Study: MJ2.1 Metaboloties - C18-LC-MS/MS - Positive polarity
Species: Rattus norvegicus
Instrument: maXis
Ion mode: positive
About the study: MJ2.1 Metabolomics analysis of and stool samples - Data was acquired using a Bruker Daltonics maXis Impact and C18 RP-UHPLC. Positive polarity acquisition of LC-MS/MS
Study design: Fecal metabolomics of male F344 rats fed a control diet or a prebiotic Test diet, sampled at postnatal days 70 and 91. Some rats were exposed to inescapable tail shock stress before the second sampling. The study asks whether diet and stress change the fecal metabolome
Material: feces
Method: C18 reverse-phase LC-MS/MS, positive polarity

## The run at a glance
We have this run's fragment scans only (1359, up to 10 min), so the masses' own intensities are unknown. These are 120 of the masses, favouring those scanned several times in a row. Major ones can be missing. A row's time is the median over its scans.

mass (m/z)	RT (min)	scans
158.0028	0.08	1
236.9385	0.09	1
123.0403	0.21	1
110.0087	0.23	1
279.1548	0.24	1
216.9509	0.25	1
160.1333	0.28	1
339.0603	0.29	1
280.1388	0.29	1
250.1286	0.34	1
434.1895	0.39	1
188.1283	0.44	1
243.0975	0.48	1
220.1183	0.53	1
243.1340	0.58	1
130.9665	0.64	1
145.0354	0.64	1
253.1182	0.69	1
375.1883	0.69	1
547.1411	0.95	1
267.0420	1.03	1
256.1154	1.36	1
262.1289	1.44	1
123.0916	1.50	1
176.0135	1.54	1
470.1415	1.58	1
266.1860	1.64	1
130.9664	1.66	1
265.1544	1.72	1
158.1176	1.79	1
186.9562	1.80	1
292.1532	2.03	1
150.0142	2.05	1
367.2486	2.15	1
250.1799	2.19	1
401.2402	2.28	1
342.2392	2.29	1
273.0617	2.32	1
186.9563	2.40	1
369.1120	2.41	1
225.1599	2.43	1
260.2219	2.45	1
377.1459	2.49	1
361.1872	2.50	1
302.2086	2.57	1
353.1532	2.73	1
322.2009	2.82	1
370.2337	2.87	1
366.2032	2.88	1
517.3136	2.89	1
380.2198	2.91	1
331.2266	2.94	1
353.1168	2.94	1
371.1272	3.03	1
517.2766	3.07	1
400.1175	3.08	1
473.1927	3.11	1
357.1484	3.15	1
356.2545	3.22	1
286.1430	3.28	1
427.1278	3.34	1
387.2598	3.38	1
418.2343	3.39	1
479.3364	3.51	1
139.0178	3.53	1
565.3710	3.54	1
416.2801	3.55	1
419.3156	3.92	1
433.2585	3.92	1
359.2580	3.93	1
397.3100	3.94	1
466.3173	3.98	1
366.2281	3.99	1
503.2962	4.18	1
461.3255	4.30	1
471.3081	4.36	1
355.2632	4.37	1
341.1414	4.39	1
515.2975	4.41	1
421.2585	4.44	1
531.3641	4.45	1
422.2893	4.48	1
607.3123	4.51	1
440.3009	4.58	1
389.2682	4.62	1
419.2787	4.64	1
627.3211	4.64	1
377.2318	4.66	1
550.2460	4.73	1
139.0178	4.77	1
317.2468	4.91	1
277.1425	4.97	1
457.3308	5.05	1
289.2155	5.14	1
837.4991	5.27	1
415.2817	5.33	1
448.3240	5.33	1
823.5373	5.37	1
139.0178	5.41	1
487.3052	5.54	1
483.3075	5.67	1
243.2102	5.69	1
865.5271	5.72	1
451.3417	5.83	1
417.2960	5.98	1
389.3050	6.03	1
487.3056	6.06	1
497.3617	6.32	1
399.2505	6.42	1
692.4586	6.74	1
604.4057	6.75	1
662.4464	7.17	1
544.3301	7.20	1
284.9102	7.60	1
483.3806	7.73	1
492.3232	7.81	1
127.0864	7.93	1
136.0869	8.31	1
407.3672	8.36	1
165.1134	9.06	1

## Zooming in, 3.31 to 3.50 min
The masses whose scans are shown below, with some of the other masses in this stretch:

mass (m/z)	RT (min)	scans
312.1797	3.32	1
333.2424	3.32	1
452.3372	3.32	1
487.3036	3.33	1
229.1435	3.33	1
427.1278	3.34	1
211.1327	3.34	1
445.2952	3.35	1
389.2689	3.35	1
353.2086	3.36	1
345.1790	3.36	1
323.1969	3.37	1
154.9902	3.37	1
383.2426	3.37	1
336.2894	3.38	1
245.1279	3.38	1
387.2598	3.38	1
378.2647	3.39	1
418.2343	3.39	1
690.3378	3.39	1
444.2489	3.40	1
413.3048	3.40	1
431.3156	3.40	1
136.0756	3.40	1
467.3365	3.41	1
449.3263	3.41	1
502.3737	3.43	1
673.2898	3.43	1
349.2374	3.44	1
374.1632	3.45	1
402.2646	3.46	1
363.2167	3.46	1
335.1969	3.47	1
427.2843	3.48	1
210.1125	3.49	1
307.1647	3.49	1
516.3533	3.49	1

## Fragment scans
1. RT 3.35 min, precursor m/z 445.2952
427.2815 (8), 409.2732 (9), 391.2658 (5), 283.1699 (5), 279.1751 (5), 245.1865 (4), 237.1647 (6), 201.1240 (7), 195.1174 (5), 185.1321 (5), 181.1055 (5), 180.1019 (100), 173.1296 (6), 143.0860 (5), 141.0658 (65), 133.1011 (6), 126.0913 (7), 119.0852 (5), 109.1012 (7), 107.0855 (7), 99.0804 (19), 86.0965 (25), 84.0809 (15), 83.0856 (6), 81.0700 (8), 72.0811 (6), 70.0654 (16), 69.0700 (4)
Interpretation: Fragments with one fitting formula: 141.0658 C6H9N2O2+, 133.1011 C10H13+, 126.0913 C7H12NO+, 119.0852 C9H11+, 109.1012 C8H13+, 107.0855 C8H11+, 99.0804 C6H11O+, 86.0965 C5H12N+, 84.0809 C5H10N+, 83.0856 C6H11+, 81.0700 C6H9+, 72.0811 C4H10N+, 70.0654 C4H8N+.

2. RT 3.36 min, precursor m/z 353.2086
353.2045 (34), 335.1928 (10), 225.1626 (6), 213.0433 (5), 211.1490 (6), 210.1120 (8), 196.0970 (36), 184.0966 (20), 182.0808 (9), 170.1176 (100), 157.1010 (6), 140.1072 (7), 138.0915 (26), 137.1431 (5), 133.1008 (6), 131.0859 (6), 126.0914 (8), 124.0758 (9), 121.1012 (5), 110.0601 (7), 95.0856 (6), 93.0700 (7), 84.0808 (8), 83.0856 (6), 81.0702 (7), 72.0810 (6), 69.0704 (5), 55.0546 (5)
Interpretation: Tentative composition C18H29N2O5+. This scan alone may not settle the call.
Annotated peaks:
- 353.2045 precursor
- 211.1490 C16H19+
- 210.1120 C11H16NO3+
- 196.0970 C10H14NO3+
- 184.0966 C9H14NO3+
- 182.0808 C9H12NO3+
- 170.1176 C9H16NO2+
- 157.1010 C12H13+
- 140.1072 C8H14NO+
- 138.0915 C8H12NO+
- 133.1008 C10H13+
- 131.0859 C10H11+
- 126.0914 C7H12NO+
- 124.0758 C7H10NO+
- 121.1012 C9H13+
- 110.0601 C6H8NO+
- 95.0856 C7H11+
- 93.0700 C7H9+
- 84.0808 C5H10N+
- 83.0856 C6H11+
- 81.0702 C6H9+
- 72.0810 C4H10N+
- 69.0704 C5H9+
- 55.0546 C4H7+

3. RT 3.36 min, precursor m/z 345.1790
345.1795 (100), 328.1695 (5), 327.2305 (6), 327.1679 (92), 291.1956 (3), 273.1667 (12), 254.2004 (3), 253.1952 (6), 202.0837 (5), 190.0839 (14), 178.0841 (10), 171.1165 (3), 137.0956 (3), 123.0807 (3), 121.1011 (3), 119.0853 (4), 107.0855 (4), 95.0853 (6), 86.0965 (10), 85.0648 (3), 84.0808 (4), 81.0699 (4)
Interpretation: Mass differences fit H2O to 327.1679. Fragments with one fitting formula: 95.0853 C7H11+, 86.0965 C5H12N+.

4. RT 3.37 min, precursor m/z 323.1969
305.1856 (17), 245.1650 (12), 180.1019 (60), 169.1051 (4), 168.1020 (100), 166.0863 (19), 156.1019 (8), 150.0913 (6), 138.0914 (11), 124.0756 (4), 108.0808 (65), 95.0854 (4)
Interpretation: Tentative composition C17H27N2O4+.
Annotated peaks:
- 305.1856 C17H25N2O3+ (loss of H2O)
- 245.1650 C15H21N2O+ (loss of C2H6O3)
- 180.1019 C10H14NO2+
- 168.1020 C9H14NO2+
- 166.0863 C9H12NO2+
- 156.1019 C8H14NO2+
- 150.0913 C9H12NO+
- 138.0914 C8H12NO+
- 124.0756 C7H10NO+
- 108.0808 C7H10N+

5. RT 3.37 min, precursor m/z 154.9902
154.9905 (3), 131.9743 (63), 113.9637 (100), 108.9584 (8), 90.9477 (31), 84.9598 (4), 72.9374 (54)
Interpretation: Reads as inorganic or metal-containing ion.

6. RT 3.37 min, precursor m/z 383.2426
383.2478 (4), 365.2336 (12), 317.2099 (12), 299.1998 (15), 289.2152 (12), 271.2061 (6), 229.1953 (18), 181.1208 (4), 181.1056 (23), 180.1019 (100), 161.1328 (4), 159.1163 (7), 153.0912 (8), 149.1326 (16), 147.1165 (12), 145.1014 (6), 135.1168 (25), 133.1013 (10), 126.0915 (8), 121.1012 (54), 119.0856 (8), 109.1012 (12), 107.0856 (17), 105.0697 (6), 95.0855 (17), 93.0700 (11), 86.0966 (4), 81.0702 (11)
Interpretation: Tentative composition C21H35O6+. Another ion of the same compound would help confirm this.
Annotated peaks:
- 365.2336 C21H33O5+ (loss of H2O)
- 317.2099 C20H29O3+
- 299.1998 C20H27O2+
- 289.2152 C19H29O2+ (loss of C2H6O4)
- 271.2061 C19H27O+
- 229.1953 C17H25+
- 159.1163 C12H15+
- 153.0912 C9H13O2+
- 149.1326 C11H17+
- 147.1165 C11H15+
- 145.1014 C11H13+
- 135.1168 C10H15+
- 133.1013 C10H13+
- 121.1012 C9H13+
- 119.0856 C9H11+
- 109.1012 C8H13+
- 107.0856 C8H11+
- 105.0697 C8H9+
- 95.0855 C7H11+
- 93.0700 C7H9+
- 81.0702 C6H9+

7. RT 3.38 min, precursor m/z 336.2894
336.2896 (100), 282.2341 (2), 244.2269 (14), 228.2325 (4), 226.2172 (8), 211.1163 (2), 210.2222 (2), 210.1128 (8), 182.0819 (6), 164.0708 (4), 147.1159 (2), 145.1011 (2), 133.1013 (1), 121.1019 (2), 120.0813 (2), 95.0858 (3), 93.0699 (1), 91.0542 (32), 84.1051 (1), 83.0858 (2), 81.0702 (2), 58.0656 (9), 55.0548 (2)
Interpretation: Likely formula C21H38NO2 ([M]+, ion C21H38NO2+).
Annotated peaks:
- 336.2896 precursor
- 244.2269 C14H30NO2+ (loss of C7H8)
- 228.2325 C14H30NO+
- 226.2172 C14H28NO+
- 210.2222 C14H28N+
- 145.1011 C11H13+
- 133.1013 C10H13+
- 121.1019 C9H13+
- 120.0813 C8H10N+
- 95.0858 C7H11+
- 93.0699 C7H9+
- 91.0542 C7H7+
- 83.0858 C6H11+
- 81.0702 C6H9+
- 58.0656 C3H8N+
- 55.0548 C4H7+
Candidates for C21H38NO2 [M]+, with the chance of each:
- C[N+](C)(CCCCCCCCCCC(O)CO)Cc1ccccc1 (in silico): 0.19
- other: 0.81

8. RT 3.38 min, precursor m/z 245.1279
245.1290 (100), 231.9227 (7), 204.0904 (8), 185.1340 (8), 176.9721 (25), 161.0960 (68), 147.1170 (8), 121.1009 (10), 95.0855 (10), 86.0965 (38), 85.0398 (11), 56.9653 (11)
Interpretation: The ion is C14H17N2O2+.
Annotated peaks:
- 245.1290 precursor
- 204.0904 C11H12N2O2+•
- 161.0960 C11H13O+ (loss of C3H4N2O)
- 147.1170 C11H15+ (loss of C3H2N2O2)
- 121.1009 C9H13+
- 95.0855 C7H11+
- 86.0965 C5H12N+
- 85.0398 C3H5N2O+

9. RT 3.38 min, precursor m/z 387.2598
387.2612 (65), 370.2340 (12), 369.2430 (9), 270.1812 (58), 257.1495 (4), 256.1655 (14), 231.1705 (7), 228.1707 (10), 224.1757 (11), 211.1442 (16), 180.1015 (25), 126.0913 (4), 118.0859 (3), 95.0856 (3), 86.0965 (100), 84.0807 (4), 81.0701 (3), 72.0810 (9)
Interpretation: Likely formula C18H34N4O5 ([M+H]+, ion C18H35N4O5+).
Annotated peaks:
- 387.2612 precursor
- 370.2340 C18H32N3O5+ (loss of NH3)
- 270.1812 C13H24N3O3+
- 257.1495 C12H21N2O4+
- 256.1655 C12H22N3O3+
- 231.1705 C11H23N2O3+
- 228.1707 C11H22N3O2+
- 224.1757 C12H22N3O+
- 211.1442 C11H19N2O2+
- 180.1015 C10H14NO2+
- 86.0965 C5H12N+
- 72.0810 C4H10N+

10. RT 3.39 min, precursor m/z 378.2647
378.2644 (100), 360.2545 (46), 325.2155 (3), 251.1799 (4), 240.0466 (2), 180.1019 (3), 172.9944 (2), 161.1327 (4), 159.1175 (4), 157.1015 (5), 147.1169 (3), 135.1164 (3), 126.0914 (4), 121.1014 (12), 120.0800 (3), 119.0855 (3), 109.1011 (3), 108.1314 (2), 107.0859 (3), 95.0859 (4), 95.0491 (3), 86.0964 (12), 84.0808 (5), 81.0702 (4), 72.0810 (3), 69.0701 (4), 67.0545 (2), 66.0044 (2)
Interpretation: The ion is C22H36NO4+.
Annotated peaks:
- 378.2644 precursor
- 360.2545 C22H34NO3+ (loss of H2O)
- 325.2155 C22H29O2+ (loss of 2 H2O + NH3)
- 251.1799 C19H23+
- 180.1019 C10H14NO2+
- 161.1327 C12H17+
- 159.1175 C12H15+
- 157.1015 C12H13+
- 147.1169 C11H15+
- 135.1164 C10H15+
- 126.0914 C7H12NO+
- 121.1014 C9H13+
- 120.0800 C8H10N+
- 119.0855 C9H11+
- 109.1011 C8H13+
- 107.0859 C8H11+
- 95.0859 C7H11+
- 95.0491 C6H7O+
- 86.0964 C5H12N+
- 84.0808 C5H10N+
- 81.0702 C6H9+
- 72.0810 C4H10N+
- 69.0701 C5H9+
- 67.0545 C5H7+

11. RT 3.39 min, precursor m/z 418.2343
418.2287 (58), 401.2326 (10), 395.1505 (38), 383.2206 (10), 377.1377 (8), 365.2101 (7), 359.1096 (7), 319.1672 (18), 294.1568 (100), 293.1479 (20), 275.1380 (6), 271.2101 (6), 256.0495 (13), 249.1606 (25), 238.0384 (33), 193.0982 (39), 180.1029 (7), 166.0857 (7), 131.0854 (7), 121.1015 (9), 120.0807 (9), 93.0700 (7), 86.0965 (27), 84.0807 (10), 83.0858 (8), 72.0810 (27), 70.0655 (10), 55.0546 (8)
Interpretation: Fragments with one fitting formula: 131.0854 C10H11+, 121.1015 C9H13+, 120.0807 C8H10N+, 93.0700 C7H9+, 86.0965 C5H12N+, 84.0807 C5H10N+, 83.0858 C6H11+, 72.0810 C4H10N+, 70.0655 C4H8N+, 55.0546 C4H7+.

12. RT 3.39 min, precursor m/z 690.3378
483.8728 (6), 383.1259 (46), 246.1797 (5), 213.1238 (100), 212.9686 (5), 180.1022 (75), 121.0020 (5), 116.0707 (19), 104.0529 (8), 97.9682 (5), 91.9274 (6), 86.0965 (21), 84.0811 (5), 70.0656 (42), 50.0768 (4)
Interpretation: Fragments with one fitting formula: 116.0707 C5H10NO2+, 86.0965 C5H12N+, 70.0656 C4H8N+.

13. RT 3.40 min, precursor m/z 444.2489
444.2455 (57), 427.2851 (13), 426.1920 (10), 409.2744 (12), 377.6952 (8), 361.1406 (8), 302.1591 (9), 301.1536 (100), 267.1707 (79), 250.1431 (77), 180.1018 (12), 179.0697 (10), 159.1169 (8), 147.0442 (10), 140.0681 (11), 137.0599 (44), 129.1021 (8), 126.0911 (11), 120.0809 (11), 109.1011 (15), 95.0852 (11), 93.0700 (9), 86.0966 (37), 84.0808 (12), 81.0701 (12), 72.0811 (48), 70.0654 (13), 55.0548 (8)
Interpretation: Candidate ion formulas, none certain: C24H34N3O5+, score 0.59. Top candidate: [M+H]+ of C24H33N3O5. Under C24H34N3O5+: assigned ions: 301.1536 C17H21N2O3+, 267.1707 C14H23N2O3+, 250.1431 C14H20NO3+, 180.1018 C10H14NO2+, 179.0697 C10H11O3+, 159.1169 C12H15+, 147.0442 C9H7O2+, 137.0599 C8H9O2+, 129.1021 C6H13N2O+, 126.0911 C7H12NO+, 120.0809 C8H10N+, 109.1011 C8H13+, 95.0852 C7H11+, 93.0700 C7H9+, 86.0966 C5H12N+, 84.0808 C5H10N+, 81.0701 C6H9+, 72.0811 C4H10N+, 70.0654 C4H8N+, 55.0548 C4H7+.

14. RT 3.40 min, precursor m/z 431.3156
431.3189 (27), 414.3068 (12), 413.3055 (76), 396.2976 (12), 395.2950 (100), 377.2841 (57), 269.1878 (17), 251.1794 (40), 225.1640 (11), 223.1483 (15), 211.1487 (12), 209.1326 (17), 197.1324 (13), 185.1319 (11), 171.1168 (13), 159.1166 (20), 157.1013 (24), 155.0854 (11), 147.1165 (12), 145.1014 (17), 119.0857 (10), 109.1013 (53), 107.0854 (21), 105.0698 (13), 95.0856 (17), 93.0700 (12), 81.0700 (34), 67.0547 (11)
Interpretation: The ion is C27H43O4+.
Annotated peaks:
- 431.3189 precursor
- 413.3055 C27H41O3+ (loss of H2O)
- 395.2950 C27H39O2+ (loss of 2 H2O)
- 377.2841 C27H37O+ (loss of 3 H2O)
- 225.1640 C17H21+
- 223.1483 C17H19+
- 211.1487 C16H19+
- 209.1326 C16H17+
- 197.1324 C15H17+
- 185.1319 C14H17+
- 171.1168 C13H15+
- 159.1166 C12H15+
- 157.1013 C12H13+
- 155.0854 C12H11+
- 147.1165 C11H15+
- 145.1014 C11H13+
- 119.0857 C9H11+
- 109.1013 C8H13+
- 107.0854 C8H11+
- 105.0698 C8H9+
- 95.0856 C7H11+
- 93.0700 C7H9+
- 81.0700 C6H9+
- 67.0547 C5H7+

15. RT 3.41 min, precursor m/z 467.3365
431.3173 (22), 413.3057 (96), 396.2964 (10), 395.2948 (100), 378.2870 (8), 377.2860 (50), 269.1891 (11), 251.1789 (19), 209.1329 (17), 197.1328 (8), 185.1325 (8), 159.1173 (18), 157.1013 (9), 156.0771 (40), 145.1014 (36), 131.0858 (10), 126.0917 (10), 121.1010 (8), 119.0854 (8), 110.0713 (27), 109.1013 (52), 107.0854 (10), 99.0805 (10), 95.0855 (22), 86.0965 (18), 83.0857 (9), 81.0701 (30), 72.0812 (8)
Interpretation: Mass differences fit 3 H2O to 413.3057. Fragments with one fitting formula: 159.1173 C12H15+, 157.1013 C12H13+, 156.0771 C6H10N3O2+, 145.1014 C11H13+, 131.0858 C10H11+, 126.0917 C7H12NO+, 121.1010 C9H13+, 119.0854 C9H11+, 110.0713 C5H8N3+, 109.1013 C8H13+, 107.0854 C8H11+, 99.0805 C6H11O+, 95.0855 C7H11+, 86.0965 C5H12N+, 83.0857 C6H11+, 81.0701 C6H9+, 72.0812 C4H10N+.

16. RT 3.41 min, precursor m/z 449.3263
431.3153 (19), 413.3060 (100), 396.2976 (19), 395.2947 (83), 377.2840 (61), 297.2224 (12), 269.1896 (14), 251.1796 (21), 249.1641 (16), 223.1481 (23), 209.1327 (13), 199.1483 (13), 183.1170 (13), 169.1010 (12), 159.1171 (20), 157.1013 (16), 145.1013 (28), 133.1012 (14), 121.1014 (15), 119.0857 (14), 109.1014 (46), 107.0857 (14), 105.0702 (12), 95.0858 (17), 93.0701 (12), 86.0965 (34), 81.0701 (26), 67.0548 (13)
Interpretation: Mass differences fit H2O to 431.3153, 2 H2O to 413.3060, 3 H2O to 395.2947. Fragments with one fitting formula: 169.1010 C13H13+, 159.1171 C12H15+, 157.1013 C12H13+, 145.1013 C11H13+, 133.1012 C10H13+, 121.1014 C9H13+, 119.0857 C9H11+, 109.1014 C8H13+, 107.0857 C8H11+, 105.0702 C8H9+, 95.0858 C7H11+, 93.0701 C7H9+, 86.0965 C5H12N+, 81.0701 C6H9+, 67.0548 C5H7+.

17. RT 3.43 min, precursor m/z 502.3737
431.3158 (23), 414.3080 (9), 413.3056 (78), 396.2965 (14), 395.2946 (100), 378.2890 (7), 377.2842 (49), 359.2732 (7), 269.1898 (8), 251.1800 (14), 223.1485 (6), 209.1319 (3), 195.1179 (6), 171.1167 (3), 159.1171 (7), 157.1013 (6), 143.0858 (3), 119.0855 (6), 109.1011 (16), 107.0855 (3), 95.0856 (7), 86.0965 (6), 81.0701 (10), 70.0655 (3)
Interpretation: Likely formula C27H48O7 ([M+NH4]+, ion C27H52NO7+).

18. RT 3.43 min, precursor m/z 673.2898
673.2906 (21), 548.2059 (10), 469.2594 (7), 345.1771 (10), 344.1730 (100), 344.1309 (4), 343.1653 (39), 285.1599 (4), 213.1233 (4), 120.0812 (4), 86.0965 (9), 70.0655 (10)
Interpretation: Fragments with one fitting formula: 86.0965 C5H12N+, 70.0655 C4H8N+.

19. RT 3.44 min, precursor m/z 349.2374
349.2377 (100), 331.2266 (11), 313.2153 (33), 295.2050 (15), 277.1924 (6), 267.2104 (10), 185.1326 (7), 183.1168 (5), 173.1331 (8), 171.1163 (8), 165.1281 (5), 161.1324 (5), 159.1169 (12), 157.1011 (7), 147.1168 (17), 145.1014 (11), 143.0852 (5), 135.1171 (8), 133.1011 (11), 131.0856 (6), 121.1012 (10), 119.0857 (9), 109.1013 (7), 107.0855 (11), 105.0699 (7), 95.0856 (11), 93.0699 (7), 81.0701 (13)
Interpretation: [M+H]+ of C21H32O4; a weak lead is Alfadolone, CC12CC(=O)C3C(CCC4CC(O)CCC43C)C1CCC2C(=O)CO or something close to it.
Annotated peaks:
- 349.2377 precursor
- 331.2266 C21H31O3+ (loss of H2O)
- 313.2153 C21H29O2+ (loss of 2 H2O)
- 295.2050 C21H27O+ (loss of 3 H2O)
- 267.2104 C20H27+
- 185.1326 C14H17+
- 183.1168 C14H15+
- 173.1331 C13H17+
- 171.1163 C13H15+
- 165.1281 C11H17O+
- 161.1324 C12H17+
- 159.1169 C12H15+
- 157.1011 C12H13+
- 147.1168 C11H15+
- 145.1014 C11H13+
- 143.0852 C11H11+
- 135.1171 C10H15+
- 133.1011 C10H13+
- 131.0856 C10H11+
- 121.1012 C9H13+
- 119.0857 C9H11+
- 109.1013 C8H13+
- 107.0855 C8H11+
- 105.0699 C8H9+
- 95.0856 C7H11+
- 93.0699 C7H9+
- 81.0701 C6H9+
Candidates for C21H32O4 [M+H]+, with the chance of each:
- Alfadolone, CC12CC(=O)C3C(CCC4CC(O)CCC43C)C1CCC2C(=O)CO: 0.46
- CC(=O)C1(O)CCC2C3CCC4CC(O)CCC4(C)C3C(=O)CC21C: 0.20
- CC(=O)C1CCC2C3CCC4CC(O)C(O)CC4(C)C3C(=O)CC12C: 0.07
- other: 0.27

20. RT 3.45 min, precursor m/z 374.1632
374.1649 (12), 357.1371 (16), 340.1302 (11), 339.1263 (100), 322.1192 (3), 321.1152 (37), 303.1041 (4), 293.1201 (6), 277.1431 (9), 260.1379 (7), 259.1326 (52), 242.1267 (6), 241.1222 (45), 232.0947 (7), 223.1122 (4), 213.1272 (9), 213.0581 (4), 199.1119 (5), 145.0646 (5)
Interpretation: Likely formula C17H24O6S ([M+NH4]+, ion C17H28NO6S+).
Annotated peaks:
- 374.1649 precursor
- 357.1371 C17H25O6S+ (loss of NH3)
- 339.1263 C17H23O5S+ (loss of H2O + NH3)
- 321.1152 C17H21O4S+ (loss of 2 H2O + NH3)
- 293.1201 C16H21O3S+
- 277.1431 C16H21O4+
- 259.1326 C16H19O3+
- 241.1222 C16H17O2+
- 213.1272 C15H17O+
- 213.0581 C10H13O3S+
- 199.1119 C14H15O+
- 145.0646 C10H9O+

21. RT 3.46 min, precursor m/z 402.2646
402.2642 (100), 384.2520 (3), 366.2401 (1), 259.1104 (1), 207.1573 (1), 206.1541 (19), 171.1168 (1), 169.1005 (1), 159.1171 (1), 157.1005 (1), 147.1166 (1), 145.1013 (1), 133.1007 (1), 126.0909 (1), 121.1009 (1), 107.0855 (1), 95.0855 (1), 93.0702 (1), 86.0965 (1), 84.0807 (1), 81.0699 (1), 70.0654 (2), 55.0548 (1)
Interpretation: Tentative composition C24H36NO4+.
Annotated peaks:
- 402.2642 precursor
- 384.2520 C24H34NO3+ (loss of H2O)
- 206.1541 C13H20NO+
- 133.1007 C10H13+
- 126.0909 C7H12NO+
- 95.0855 C7H11+
- 86.0965 C5H12N+
- 84.0807 C5H10N+
- 70.0654 C4H8N+
Candidates for C24H35NO4 [M+H]+, with the chance of each:
- Aspochalasin D, CC1=CC2C=C(C)C(C)C3C(CC(C)C)N=C(O)C23C(=O)C=CC(O)C(O)CC1: 0.11
- Aspochalasin M, CC1=CC2C=C(C)C(C)C3C(CC(C)C)NC(=O)C23C(=O)CCC(O)C(=O)CC1: 0.05
- Aspochalasin J, CC1=CC2C=C(C)C(C)C3C(CC(C)C)NC(=O)C23OC(=O)C=CC(O)CCC1: 0.05
- Aspochalasin S, CC1=CC2C=C(C)C(C)C3C(CC(C)C)NC(=O)C23C(=O)CC(O)C(=O)CCC1: 0.05
- other: 0.74

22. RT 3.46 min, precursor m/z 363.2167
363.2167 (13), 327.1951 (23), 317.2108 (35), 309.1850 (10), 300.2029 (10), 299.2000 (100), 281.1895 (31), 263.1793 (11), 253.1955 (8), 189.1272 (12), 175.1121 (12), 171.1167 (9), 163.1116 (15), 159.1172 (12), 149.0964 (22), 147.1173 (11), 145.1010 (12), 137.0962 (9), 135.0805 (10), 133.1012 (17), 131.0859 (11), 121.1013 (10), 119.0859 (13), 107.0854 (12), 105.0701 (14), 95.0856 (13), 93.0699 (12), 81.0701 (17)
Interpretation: Likely formula C21H30O5 ([M+H]+, ion C21H31O5+).
Annotated peaks:
- 363.2167 precursor
- 327.1951 C21H27O3+ (loss of 2 H2O)
- 317.2108 C20H29O3+ (loss of CH2O2)
- 309.1850 C21H25O2+ (loss of 3 H2O)
- 299.2000 C20H27O2+ (loss of CH2O2 + H2O)
- 281.1895 C20H25O+
- 263.1793 C20H23+
- 253.1955 C19H25+
- 189.1272 C13H17O+
- 175.1121 C12H15O+
- 171.1167 C13H15+
- 163.1116 C11H15O+
- 159.1172 C12H15+
- 149.0964 C10H13O+
- 147.1173 C11H15+
- 145.1010 C11H13+
- 137.0962 C9H13O+
- 135.0805 C9H11O+
- 133.1012 C10H13+
- 131.0859 C10H11+
- 121.1013 C9H13+
- 119.0859 C9H11+
- 107.0854 C8H11+
- 105.0701 C8H9+
- 95.0856 C7H11+
- 93.0699 C7H9+
- 81.0701 C6H9+

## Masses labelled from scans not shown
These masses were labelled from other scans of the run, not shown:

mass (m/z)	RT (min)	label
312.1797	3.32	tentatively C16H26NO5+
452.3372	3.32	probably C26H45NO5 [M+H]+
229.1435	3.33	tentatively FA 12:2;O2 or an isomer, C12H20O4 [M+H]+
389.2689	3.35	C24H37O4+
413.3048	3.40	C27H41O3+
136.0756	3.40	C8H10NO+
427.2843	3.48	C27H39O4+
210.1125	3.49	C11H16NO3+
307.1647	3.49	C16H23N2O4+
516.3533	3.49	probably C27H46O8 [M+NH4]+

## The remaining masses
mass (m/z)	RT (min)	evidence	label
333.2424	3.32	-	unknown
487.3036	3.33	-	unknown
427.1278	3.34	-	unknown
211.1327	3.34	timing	probably [M+H-H2O]+ of the molecule that gives 229.1435 (tentatively FA 12:2;O2 or an isomer)
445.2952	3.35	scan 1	unknown
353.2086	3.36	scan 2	tentatively C18H29N2O5+
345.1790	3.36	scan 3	unknown
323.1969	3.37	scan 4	tentatively C17H27N2O4+
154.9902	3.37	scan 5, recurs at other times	probably an inorganic or metal-containing ion (perhaps background, or a peak's tail)
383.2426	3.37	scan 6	tentatively C21H35O6+
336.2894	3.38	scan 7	probably C21H38NO2 [M]+
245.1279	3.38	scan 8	C14H17N2O2+
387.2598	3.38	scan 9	probably C18H34N4O5 [M+H]+
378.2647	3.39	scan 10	C22H36NO4+
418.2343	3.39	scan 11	unknown
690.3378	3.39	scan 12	unknown
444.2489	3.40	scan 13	unknown
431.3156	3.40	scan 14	C27H43O4+
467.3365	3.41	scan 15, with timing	probably [M+H-H2O]+ of the molecule that gives 502.3737 (C27H48O7)
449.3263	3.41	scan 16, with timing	probably [M+H-2H2O]+ of the molecule that gives 502.3737 (C27H48O7)
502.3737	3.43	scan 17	probably C27H48O7 [M+NH4]+
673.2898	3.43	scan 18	unknown
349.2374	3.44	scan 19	tentatively Alfadolone or an isomer, C21H32O4 [M+H]+
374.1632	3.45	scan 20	probably C17H24O6S [M+NH4]+
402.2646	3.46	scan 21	tentatively C24H36NO4+
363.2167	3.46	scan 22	probably C21H30O5 [M+H]+
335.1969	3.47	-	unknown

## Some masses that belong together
- At 3.33 min, 2 masses probably come from one molecule, tentatively FA 12:2;O2 or an isomer (C12H20O4): 229.1435 [M+H]+ and 211.1327 [M+H-H2O]+.
- At 3.43 min, 3 masses probably come from one molecule, C27H48O7: 502.3737 [M+NH4]+, 467.3365 [M+H-H2O]+ and 449.3263 [M+H-2H2O]+.